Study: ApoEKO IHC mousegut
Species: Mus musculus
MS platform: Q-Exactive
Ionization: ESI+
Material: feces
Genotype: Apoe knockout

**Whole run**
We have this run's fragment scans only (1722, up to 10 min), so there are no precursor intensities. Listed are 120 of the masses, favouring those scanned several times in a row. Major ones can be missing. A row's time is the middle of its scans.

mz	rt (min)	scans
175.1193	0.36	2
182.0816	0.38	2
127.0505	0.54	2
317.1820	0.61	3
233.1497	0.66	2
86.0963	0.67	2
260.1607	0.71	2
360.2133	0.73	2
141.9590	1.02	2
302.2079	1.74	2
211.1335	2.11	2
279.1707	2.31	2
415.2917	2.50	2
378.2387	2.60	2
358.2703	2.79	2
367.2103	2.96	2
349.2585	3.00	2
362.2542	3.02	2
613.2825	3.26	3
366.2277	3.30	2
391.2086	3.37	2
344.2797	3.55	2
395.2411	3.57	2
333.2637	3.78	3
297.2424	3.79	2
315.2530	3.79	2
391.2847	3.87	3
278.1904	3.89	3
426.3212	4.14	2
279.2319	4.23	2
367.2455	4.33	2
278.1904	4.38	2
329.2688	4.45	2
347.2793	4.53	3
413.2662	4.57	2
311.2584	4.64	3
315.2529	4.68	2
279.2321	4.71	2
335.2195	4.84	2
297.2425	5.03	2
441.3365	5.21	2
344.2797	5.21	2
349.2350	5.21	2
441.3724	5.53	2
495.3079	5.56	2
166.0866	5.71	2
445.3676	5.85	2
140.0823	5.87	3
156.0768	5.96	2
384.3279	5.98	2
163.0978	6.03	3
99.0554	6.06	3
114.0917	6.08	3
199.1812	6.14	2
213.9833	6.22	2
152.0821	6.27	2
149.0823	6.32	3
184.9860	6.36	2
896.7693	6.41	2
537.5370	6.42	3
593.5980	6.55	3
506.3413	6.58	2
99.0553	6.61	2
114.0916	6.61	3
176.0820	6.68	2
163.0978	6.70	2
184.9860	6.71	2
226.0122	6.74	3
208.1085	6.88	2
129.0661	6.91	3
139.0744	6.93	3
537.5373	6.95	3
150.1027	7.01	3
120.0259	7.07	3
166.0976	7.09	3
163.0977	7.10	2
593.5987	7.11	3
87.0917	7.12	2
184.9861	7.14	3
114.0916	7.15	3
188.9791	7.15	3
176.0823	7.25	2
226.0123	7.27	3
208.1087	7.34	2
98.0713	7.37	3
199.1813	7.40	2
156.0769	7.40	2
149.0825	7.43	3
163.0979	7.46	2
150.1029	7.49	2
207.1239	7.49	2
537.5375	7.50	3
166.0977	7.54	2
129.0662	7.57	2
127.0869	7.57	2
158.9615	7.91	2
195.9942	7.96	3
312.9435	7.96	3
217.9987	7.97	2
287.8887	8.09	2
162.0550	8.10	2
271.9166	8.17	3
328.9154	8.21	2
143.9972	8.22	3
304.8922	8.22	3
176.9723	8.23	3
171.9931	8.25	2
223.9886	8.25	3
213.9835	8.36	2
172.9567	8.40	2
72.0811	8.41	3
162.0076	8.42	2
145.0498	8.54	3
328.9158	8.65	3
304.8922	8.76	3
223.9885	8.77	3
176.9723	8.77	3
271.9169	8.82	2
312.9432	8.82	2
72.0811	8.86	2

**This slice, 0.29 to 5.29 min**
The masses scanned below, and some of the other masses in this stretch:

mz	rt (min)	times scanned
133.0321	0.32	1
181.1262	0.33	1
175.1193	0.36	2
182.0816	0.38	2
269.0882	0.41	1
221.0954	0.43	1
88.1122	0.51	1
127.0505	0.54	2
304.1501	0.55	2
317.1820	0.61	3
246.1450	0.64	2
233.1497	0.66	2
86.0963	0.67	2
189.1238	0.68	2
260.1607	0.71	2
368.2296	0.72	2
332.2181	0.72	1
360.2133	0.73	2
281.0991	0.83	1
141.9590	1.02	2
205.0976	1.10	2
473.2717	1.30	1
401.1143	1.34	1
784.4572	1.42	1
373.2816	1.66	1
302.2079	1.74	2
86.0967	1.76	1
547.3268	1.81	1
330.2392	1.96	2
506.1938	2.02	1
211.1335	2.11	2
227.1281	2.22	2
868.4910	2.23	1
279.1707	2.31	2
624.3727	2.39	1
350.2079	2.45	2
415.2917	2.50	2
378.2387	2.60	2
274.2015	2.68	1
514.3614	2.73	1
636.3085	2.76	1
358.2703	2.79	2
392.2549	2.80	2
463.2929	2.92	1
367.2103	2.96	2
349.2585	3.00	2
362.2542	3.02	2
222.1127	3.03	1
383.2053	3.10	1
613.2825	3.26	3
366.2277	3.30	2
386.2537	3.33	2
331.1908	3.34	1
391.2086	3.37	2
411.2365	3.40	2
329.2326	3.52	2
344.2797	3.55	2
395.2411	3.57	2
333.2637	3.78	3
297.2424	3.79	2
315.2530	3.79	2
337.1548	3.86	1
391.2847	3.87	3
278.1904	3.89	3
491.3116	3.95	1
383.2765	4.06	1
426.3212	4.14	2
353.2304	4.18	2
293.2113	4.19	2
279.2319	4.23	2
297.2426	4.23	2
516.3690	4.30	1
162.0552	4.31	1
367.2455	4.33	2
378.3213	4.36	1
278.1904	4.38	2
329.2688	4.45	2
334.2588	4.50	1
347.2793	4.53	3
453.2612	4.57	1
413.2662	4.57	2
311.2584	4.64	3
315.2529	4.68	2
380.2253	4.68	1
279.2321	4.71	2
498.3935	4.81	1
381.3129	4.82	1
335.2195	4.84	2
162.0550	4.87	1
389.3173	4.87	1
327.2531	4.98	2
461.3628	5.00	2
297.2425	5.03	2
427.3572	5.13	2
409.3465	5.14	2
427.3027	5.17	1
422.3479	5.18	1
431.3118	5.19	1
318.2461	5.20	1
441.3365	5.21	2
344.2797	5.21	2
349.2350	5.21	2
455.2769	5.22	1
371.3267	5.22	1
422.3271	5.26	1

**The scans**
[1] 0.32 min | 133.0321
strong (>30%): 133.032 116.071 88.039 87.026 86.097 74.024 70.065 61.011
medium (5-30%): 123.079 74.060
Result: Precursor loses CH2O2 to 87.026.

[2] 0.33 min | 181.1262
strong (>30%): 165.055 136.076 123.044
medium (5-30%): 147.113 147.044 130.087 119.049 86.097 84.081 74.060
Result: No confident match or formula.

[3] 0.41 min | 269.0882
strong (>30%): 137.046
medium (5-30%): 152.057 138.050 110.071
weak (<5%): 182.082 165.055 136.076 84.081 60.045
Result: Precursor loses C5H8O4 to 137.046. [M+H]+ of C10H12N4O5; best candidate, uncertain: Inosine, O=c1nc[nH]c2c1ncn2C1OC(CO)C(O)C1O. Confidence 0.70. Class: Purine nucleosides.
Structure candidates for C10H12N4O5 [M+H]+, most likely first:
  Inosine, O=c1nc[nH]c2c1ncn2C1OC(CO)C(O)C1O, p=0.70
  Allopurinol riboside, OCC1OC(n2ncc3c(O)ncnc32)C(O)C1O, p=0.04
  other, p=0.26

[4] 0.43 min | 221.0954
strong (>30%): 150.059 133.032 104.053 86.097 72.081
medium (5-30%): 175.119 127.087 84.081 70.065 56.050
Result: Tentatively Alanyl-methionine, CSCCC(NC(=O)C(C)N)C(=O)O or a related isomer (C8H16N2O3S, [M+H]+). Confidence 0.52. Class: Carboxylic acids and derivatives.

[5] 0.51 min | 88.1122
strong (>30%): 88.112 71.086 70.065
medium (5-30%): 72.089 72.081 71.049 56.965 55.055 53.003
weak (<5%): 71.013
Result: Precursor loses NH3 to 71.086. Low-mass fragments fit 72.081 C4H10N+, 71.086 C5H11+.

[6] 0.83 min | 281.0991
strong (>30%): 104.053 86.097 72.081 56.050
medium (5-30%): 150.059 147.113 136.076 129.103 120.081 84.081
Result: Likely H-met-met-oh, CSCCC(N)C(=O)NC(CCSC)C(=O)O or a close isomer (C10H20N2O3S2, [M+H]+). Confidence 0.74. Class: Carboxylic acids and derivatives.

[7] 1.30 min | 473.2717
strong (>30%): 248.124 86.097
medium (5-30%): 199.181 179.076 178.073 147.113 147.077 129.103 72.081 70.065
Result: Tentative composition C20H37N6O7+. Confidence 0.78.

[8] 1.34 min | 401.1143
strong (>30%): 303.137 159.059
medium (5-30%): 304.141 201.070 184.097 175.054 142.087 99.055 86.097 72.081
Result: Precursor loses H3PO4 to 303.137. [M+H]+ of C13H25N2O8PS; best candidate, uncertain: S-acetylphosphopantotheine, CC(=O)SCCNC(=O)CCNC(=O)C(O)C(C)(C)COP(=O)(O)O. Confidence 0.67. Class: Carboxylic acids and derivatives.
Structure candidates for C13H25N2O8PS [M+H]+, most likely first:
  S-acetylphosphopantotheine, CC(=O)SCCNC(=O)CCNC(=O)C(O)C(C)(C)COP(=O)(O)O, p=0.67
  other, p=0.33

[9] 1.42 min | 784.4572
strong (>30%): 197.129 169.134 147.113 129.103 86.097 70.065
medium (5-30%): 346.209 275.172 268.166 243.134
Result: Low-mass fragments fit 169.134 C9H17N2O+, 147.113 C6H15N2O2+, 129.103 C6H13N2O+, 86.097 C5H12N+, 70.065 C4H8N+. Often a marker: 86.097 (leucine or isoleucine immonium), 70.065 (proline immonium); isomers are possible.

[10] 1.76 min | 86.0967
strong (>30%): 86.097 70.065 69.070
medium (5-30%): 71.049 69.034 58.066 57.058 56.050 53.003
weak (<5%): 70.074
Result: Precursor loses NH3 to 69.070, C2H4 to 58.066. Ion C5H12N+, likely [M+H]+ of C5H11N; structure open. Confidence 0.85.
Structure candidates for C5H11N [M+H]+, most likely first:
  Piperidine, C1CCNCC1, p=0.33
  pentan-2-imine, CCCC(C)=N, p=0.09
  other, p=0.58

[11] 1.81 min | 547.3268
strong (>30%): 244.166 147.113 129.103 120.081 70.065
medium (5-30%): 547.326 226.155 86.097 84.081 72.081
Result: Low-mass fragments fit 147.113 C6H15N2O2+, 129.103 C6H13N2O+, 120.081 C8H10N+, 84.081 C5H10N+, 70.065 C4H8N+. Often a marker: 120.081 (phenylalanine immonium), 84.081 (lysine or pipecolate immonium), 70.065 (proline immonium); isomers are possible.

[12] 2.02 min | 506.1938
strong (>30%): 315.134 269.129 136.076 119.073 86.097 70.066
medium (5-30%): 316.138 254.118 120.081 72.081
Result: Ion C27H28N3O7+, likely [M+H]+ of C27H27N3O7; structure open. Confidence 0.86.

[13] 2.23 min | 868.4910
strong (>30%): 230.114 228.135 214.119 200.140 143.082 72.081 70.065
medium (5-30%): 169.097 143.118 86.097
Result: Low-mass fragments fit 143.118 C7H15N2O+, 143.082 C6H11N2O2+, 86.097 C5H12N+, 72.081 C4H10N+, 70.065 C4H8N+. Often a marker: 86.097 (leucine or isoleucine immonium), 70.065 (proline immonium); isomers are possible.

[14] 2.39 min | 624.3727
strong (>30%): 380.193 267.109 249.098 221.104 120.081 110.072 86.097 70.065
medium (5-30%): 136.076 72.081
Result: Ion C29H50N7O8+, likely [M+H]+ of C29H49N7O8; structure open. Confidence 0.89.

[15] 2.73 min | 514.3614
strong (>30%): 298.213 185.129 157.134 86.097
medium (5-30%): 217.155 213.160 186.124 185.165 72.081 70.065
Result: Ion C25H48N5O6+, likely [M+H]+ of C25H47N5O6; structure open. Confidence 0.90.

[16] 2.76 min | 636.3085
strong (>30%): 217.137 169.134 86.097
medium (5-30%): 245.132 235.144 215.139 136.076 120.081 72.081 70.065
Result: Low-mass fragments fit 169.134 C9H17N2O+, 136.076 C8H10NO+, 120.081 C8H10N+, 86.097 C5H12N+, 70.065 C4H8N+. Often a marker: 136.076 (tyrosine immonium), 120.081 (phenylalanine immonium), 86.097 (leucine or isoleucine immonium); isomers are possible.

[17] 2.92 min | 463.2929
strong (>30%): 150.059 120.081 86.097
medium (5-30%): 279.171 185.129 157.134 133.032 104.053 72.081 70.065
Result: Ion C24H39N4O5+, likely [M+H]+ of C24H38N4O5; structure open. Confidence 0.85. Class: Polypeptides.

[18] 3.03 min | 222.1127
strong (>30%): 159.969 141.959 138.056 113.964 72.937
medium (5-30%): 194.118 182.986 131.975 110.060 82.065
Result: Precursor loses CO to 194.118. Tentative composition C12H16NO3+. The call may need more than this one scan. Some main peaks are unassigned, so the spectrum may be mixed.

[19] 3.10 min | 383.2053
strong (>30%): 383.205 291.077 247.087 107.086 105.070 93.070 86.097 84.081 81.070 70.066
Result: Low-mass fragments fit 107.086 C8H11+, 105.070 C8H9+, 86.097 C5H12N+, 84.081 C5H10N+, 81.070 C6H9+. Often a marker: 86.097 (leucine or isoleucine immonium), 84.081 (lysine or pipecolate immonium); isomers are possible.

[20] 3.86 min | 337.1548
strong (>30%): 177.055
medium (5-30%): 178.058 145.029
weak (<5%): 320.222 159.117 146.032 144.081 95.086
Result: [M+H]+ of C20H20N2O3; best candidate, uncertain: COc1cc(C=CC(=O)NCCc2c[nH]c3ccccc23)ccc1O. Confidence 0.55.
Structure candidates for C20H20N2O3 [M+H]+, most likely first:
  COc1cc(C=CC(=O)NCCc2c[nH]c3ccccc23)ccc1O, p=0.55
  other, p=0.45

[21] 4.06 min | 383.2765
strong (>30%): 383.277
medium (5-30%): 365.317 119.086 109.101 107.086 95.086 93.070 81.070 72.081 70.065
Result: Low-mass fragments fit 109.101 C8H13+, 95.086 C7H11+, 81.070 C6H9+, 72.081 C4H10N+, 70.065 C4H8N+. Often a marker: 70.065 (proline immonium); isomers are possible.

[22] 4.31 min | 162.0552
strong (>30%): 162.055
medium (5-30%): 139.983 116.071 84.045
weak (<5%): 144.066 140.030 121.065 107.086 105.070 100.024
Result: Tentative composition C9H8NO2+.

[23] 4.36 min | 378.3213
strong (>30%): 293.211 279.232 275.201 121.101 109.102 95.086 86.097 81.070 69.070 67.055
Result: Low-mass fragments fit 109.102 C8H13+, 95.086 C7H11+, 86.097 C5H12N+, 81.070 C6H9+, 67.055 C5H7+. Often a marker: 86.097 (leucine or isoleucine immonium); isomers are possible. Formula candidates: C20H44NO5+ 0.67.

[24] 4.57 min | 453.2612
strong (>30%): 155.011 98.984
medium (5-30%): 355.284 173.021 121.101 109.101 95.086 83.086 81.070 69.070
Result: Precursor loses H3PO4 to 355.284. Probably LPA 18:1;O, C21H41O8P, as [M+H]+. Confidence 0.88.

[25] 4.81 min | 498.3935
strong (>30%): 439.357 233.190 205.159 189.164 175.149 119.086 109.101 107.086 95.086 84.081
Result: Ion C32H52NO3+, likely [M+H]+ of C32H51NO3; structure open. Confidence 0.84.

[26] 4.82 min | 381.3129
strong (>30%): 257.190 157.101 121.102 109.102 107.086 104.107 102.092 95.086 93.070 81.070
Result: Low-mass fragments fit 157.101 C12H13+, 104.107 C5H14NO+, 102.092 C5H12NO+, 95.086 C7H11+, 81.070 C6H9+. Often a marker: 104.107 (choline); isomers are possible.

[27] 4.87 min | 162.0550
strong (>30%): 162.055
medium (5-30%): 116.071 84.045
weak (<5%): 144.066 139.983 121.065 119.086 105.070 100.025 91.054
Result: Ion C9H8NO2+, likely [M+H]+ of C9H7NO2; structure open.

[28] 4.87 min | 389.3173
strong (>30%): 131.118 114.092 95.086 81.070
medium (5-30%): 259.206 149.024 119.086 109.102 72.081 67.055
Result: Low-mass fragments fit 131.118 C6H15N2O+, 114.092 C6H12NO+, 109.102 C8H13+, 95.086 C7H11+, 81.070 C6H9+. Formula candidates: C24H41N2O2+ 0.22.

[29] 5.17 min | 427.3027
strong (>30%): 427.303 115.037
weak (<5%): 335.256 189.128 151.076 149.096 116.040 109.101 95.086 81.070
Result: Ion C22H44NaO6+, likely [M+Na]+ of C22H44O6; structure open. Confidence 0.94.

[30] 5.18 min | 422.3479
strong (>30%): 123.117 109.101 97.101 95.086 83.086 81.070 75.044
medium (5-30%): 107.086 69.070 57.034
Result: Comes out with scan 29, and together they fit one molecule, C22H44O6, as [M+Na]+ there and [M+NH4]+ here. So this ion is probably C22H48NO6+.

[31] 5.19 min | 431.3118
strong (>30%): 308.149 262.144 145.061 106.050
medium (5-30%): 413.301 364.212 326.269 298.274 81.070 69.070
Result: Precursor loses H2O to 413.301. Ion C22H43N2O6+, likely [M+H]+ of C22H42N2O6; structure open. Confidence 0.98. Class: Carboxylic acids and derivatives.
Structure candidates for C22H42N2O6 [M+H]+, most likely first:
  N-3-hydroxy-13-methyl-hexadecanoyl glycyl-serine, CC(C)CCCCCCCCCCCC(O)CC(=O)NCC(=O)NC(CO)C(=O)O, p=0.23
  CCCCCCCCCCCCCCC(O)CC(=O)NCC(=O)NC(CO)C(=O)O (in silico), p=0.06
  CCCC(C)CCCCCCCCCC(O)CC(=O)NCC(=O)NC(CO)C(=O)O, p=0.03
  other, p=0.68

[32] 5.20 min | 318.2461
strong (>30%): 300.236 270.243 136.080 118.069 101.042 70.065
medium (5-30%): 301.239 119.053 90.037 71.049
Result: Ion C17H36NO2S+, likely [M+H]+ of C17H35NO2S; structure open. Confidence 1.00.
Structure candidates for C17H35NO2S [M+H]+, most likely first:
  N-(1-hydroxy-4-methylsulfanylbutan-2-yl)dodecanamide, CCCCCCCCCCCC(=O)NC(CO)CCSC, p=0.23
  other, p=0.77

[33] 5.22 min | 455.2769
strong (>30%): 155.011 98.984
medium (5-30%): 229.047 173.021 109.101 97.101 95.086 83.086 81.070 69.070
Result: Ion formula C21H44O8P+; adduct and structure open. Confidence 0.98. Class: Glycerophospholipids.

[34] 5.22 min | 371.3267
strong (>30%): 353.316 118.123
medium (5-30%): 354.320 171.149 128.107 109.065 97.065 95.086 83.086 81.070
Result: Tentative composition C21H43N2O3+. Confidence 0.80.

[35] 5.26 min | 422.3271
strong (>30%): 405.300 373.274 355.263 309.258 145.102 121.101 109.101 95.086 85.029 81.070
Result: Likely methyl (3alpha)-3-hydroxy-12-oxocholan-24-oate, COC(=O)CCC(C)C1CCC2C3CCC4CC(O)CCC4(C)C3CC(=O)C12C or a close isomer (C25H40O4, [M+NH4]+). Confidence 0.78. Class: Steroids and steroid derivatives.
Structure candidates for C25H40O4 [M+NH4]+, most likely first:
  methyl (3alpha)-3-hydroxy-12-oxocholan-24-oate, COC(=O)CCC(C)C1CCC2C3CCC4CC(O)CCC4(C)C3CC(=O)C12C, p=0.24
  COC1CCC2(C)C(CCC3C2CC(=O)C2(C)C(C(C)CCC(=O)O)CCC32)C1, p=0.13
  other, p=0.63

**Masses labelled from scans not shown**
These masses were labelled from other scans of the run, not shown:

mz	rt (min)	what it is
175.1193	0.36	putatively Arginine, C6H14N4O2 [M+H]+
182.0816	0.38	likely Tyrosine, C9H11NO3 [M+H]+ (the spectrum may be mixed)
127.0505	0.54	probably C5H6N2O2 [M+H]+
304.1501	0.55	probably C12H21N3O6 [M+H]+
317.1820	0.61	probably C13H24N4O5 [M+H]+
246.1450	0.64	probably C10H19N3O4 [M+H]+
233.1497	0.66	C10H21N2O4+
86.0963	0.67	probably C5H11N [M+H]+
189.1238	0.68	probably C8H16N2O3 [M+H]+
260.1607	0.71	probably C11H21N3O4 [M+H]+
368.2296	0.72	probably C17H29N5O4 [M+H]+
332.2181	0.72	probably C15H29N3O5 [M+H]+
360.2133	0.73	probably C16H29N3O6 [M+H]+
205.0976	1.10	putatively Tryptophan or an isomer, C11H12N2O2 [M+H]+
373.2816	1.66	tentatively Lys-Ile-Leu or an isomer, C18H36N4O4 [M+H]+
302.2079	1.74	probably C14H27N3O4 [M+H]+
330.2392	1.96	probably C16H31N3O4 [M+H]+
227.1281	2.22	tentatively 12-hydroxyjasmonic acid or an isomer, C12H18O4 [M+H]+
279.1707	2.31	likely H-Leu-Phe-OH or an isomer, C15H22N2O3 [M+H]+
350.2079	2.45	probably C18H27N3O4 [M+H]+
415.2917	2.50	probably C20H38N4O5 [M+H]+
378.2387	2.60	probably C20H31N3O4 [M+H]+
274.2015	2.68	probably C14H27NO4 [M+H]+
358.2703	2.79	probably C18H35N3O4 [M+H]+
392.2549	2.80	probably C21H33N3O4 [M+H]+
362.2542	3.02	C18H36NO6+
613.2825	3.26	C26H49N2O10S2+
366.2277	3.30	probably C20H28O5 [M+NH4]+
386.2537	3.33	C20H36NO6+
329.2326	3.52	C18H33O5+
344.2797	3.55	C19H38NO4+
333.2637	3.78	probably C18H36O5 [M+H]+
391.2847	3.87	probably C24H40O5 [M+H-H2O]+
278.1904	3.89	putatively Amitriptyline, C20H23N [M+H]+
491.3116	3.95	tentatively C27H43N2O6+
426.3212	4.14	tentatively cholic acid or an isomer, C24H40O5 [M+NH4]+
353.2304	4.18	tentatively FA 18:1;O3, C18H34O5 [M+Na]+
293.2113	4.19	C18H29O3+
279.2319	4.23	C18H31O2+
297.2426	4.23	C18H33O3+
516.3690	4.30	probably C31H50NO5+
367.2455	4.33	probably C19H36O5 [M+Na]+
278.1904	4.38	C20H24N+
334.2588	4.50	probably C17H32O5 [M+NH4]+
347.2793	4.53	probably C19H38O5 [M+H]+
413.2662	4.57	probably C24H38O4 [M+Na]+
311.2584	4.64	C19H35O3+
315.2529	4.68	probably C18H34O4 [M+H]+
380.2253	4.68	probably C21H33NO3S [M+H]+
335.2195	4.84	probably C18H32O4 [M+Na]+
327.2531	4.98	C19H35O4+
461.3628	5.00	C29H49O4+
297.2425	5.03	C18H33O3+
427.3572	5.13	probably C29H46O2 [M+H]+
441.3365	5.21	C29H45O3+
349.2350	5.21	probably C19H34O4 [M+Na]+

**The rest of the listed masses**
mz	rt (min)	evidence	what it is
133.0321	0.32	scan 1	no label
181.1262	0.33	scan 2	no label
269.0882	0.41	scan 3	tentatively Inosine, C10H12N4O5 [M+H]+
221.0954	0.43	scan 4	tentatively Alanyl-methionine or an isomer, C8H16N2O3S [M+H]+
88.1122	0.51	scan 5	no label
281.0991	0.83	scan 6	likely H-met-met-oh or an isomer, C10H20N2O3S2 [M+H]+
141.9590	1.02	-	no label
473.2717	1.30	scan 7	tentatively C20H37N6O7+
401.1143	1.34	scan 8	tentatively S-acetylphosphopantotheine, C13H25N2O8PS [M+H]+
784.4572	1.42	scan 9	no label
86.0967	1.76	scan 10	probably C5H11N [M+H]+
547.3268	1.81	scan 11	no label
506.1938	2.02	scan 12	probably C27H27N3O7 [M+H]+
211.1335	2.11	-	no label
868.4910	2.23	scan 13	no label
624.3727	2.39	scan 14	probably C29H49N7O8 [M+H]+
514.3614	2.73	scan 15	probably C25H47N5O6 [M+H]+
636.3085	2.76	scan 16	no label
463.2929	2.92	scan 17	probably C24H38N4O5 [M+H]+
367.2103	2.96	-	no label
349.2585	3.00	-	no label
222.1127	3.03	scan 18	tentatively C12H16NO3+ (the spectrum may be mixed)
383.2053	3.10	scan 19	no label
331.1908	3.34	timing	probably [M+H-H2O]+ of the molecule that gives 366.2277 (C20H28O5)
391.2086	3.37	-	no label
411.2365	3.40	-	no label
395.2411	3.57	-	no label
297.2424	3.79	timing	probably [M+H-2H2O]+ of the molecule that gives 333.2637 (C18H36O5)
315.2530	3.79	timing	probably [M+H-H2O]+ of the molecule that gives 333.2637 (C18H36O5)
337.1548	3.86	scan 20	tentatively COc1cc(C=CC(=O)NCCc2c[nH]c3ccccc23)ccc1O, C20H20N2O3 [M+H]+
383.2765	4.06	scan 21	no label
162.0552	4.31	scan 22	tentatively C9H8NO2+
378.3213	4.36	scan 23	no label
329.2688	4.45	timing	probably [M+H-H2O]+ of the molecule that gives 347.2793 (C19H38O5)
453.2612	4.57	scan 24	likely LPA 18:1;O, C21H41O8P [M+H]+
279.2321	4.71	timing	probably [M+H-2H2O]+ of the molecule that gives 315.2529 (C18H34O4)
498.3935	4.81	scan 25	probably C32H51NO3 [M+H]+
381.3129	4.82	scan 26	no label
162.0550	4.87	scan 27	probably C9H7NO2 [M+H]+
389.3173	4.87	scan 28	no label
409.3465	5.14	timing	probably [M+H-H2O]+ of the molecule that gives 427.3572 (C29H46O2)
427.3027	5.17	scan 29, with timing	probably [M+Na]+ of the molecule that gives 422.3479 (C22H44O6)
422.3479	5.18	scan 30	probably C22H44O6 [M+NH4]+
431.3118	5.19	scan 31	probably C22H42N2O6 [M+H]+
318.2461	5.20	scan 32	probably C17H35NO2S [M+H]+
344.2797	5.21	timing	probably [M+NH4]+ of the molecule that gives 349.2350 (C19H34O4)
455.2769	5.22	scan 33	C21H44O8P+
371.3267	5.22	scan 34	tentatively C21H43N2O3+
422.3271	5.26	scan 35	likely methyl (3alpha)-3-hydroxy-12-oxocholan-24-oate or an isomer, C25H40O4 [M+NH4]+

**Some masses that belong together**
- At 3.30 min, 2 masses probably come from one molecule, C20H28O5: 366.2277 [M+NH4]+ and 331.1908 [M+H-H2O]+.
- At 3.78 min, 3 masses probably come from one molecule, C18H36O5: 333.2637 [M+H]+, 315.2530 [M+H-H2O]+ and 297.2424 [M+H-2H2O]+.
- At 4.53 min, 2 masses probably come from one molecule, C19H38O5: 347.2793 [M+H]+ and 329.2688 [M+H-H2O]+.
- At 4.68 min, 2 masses probably come from one molecule, C18H34O4: 315.2529 [M+H]+ and 279.2321 [M+H-2H2O]+.
- At 5.13 min, 2 masses probably come from one molecule, C29H46O2: 427.3572 [M+H]+ and 409.3465 [M+H-H2O]+.
- At 5.18 min, 2 masses probably come from one molecule, C22H44O6: 422.3479 [M+NH4]+ and 427.3027 [M+Na]+.
- At 5.21 min, 2 masses probably come from one molecule, C19H34O4: 349.2350 [M+Na]+ and 344.2797 [M+NH4]+.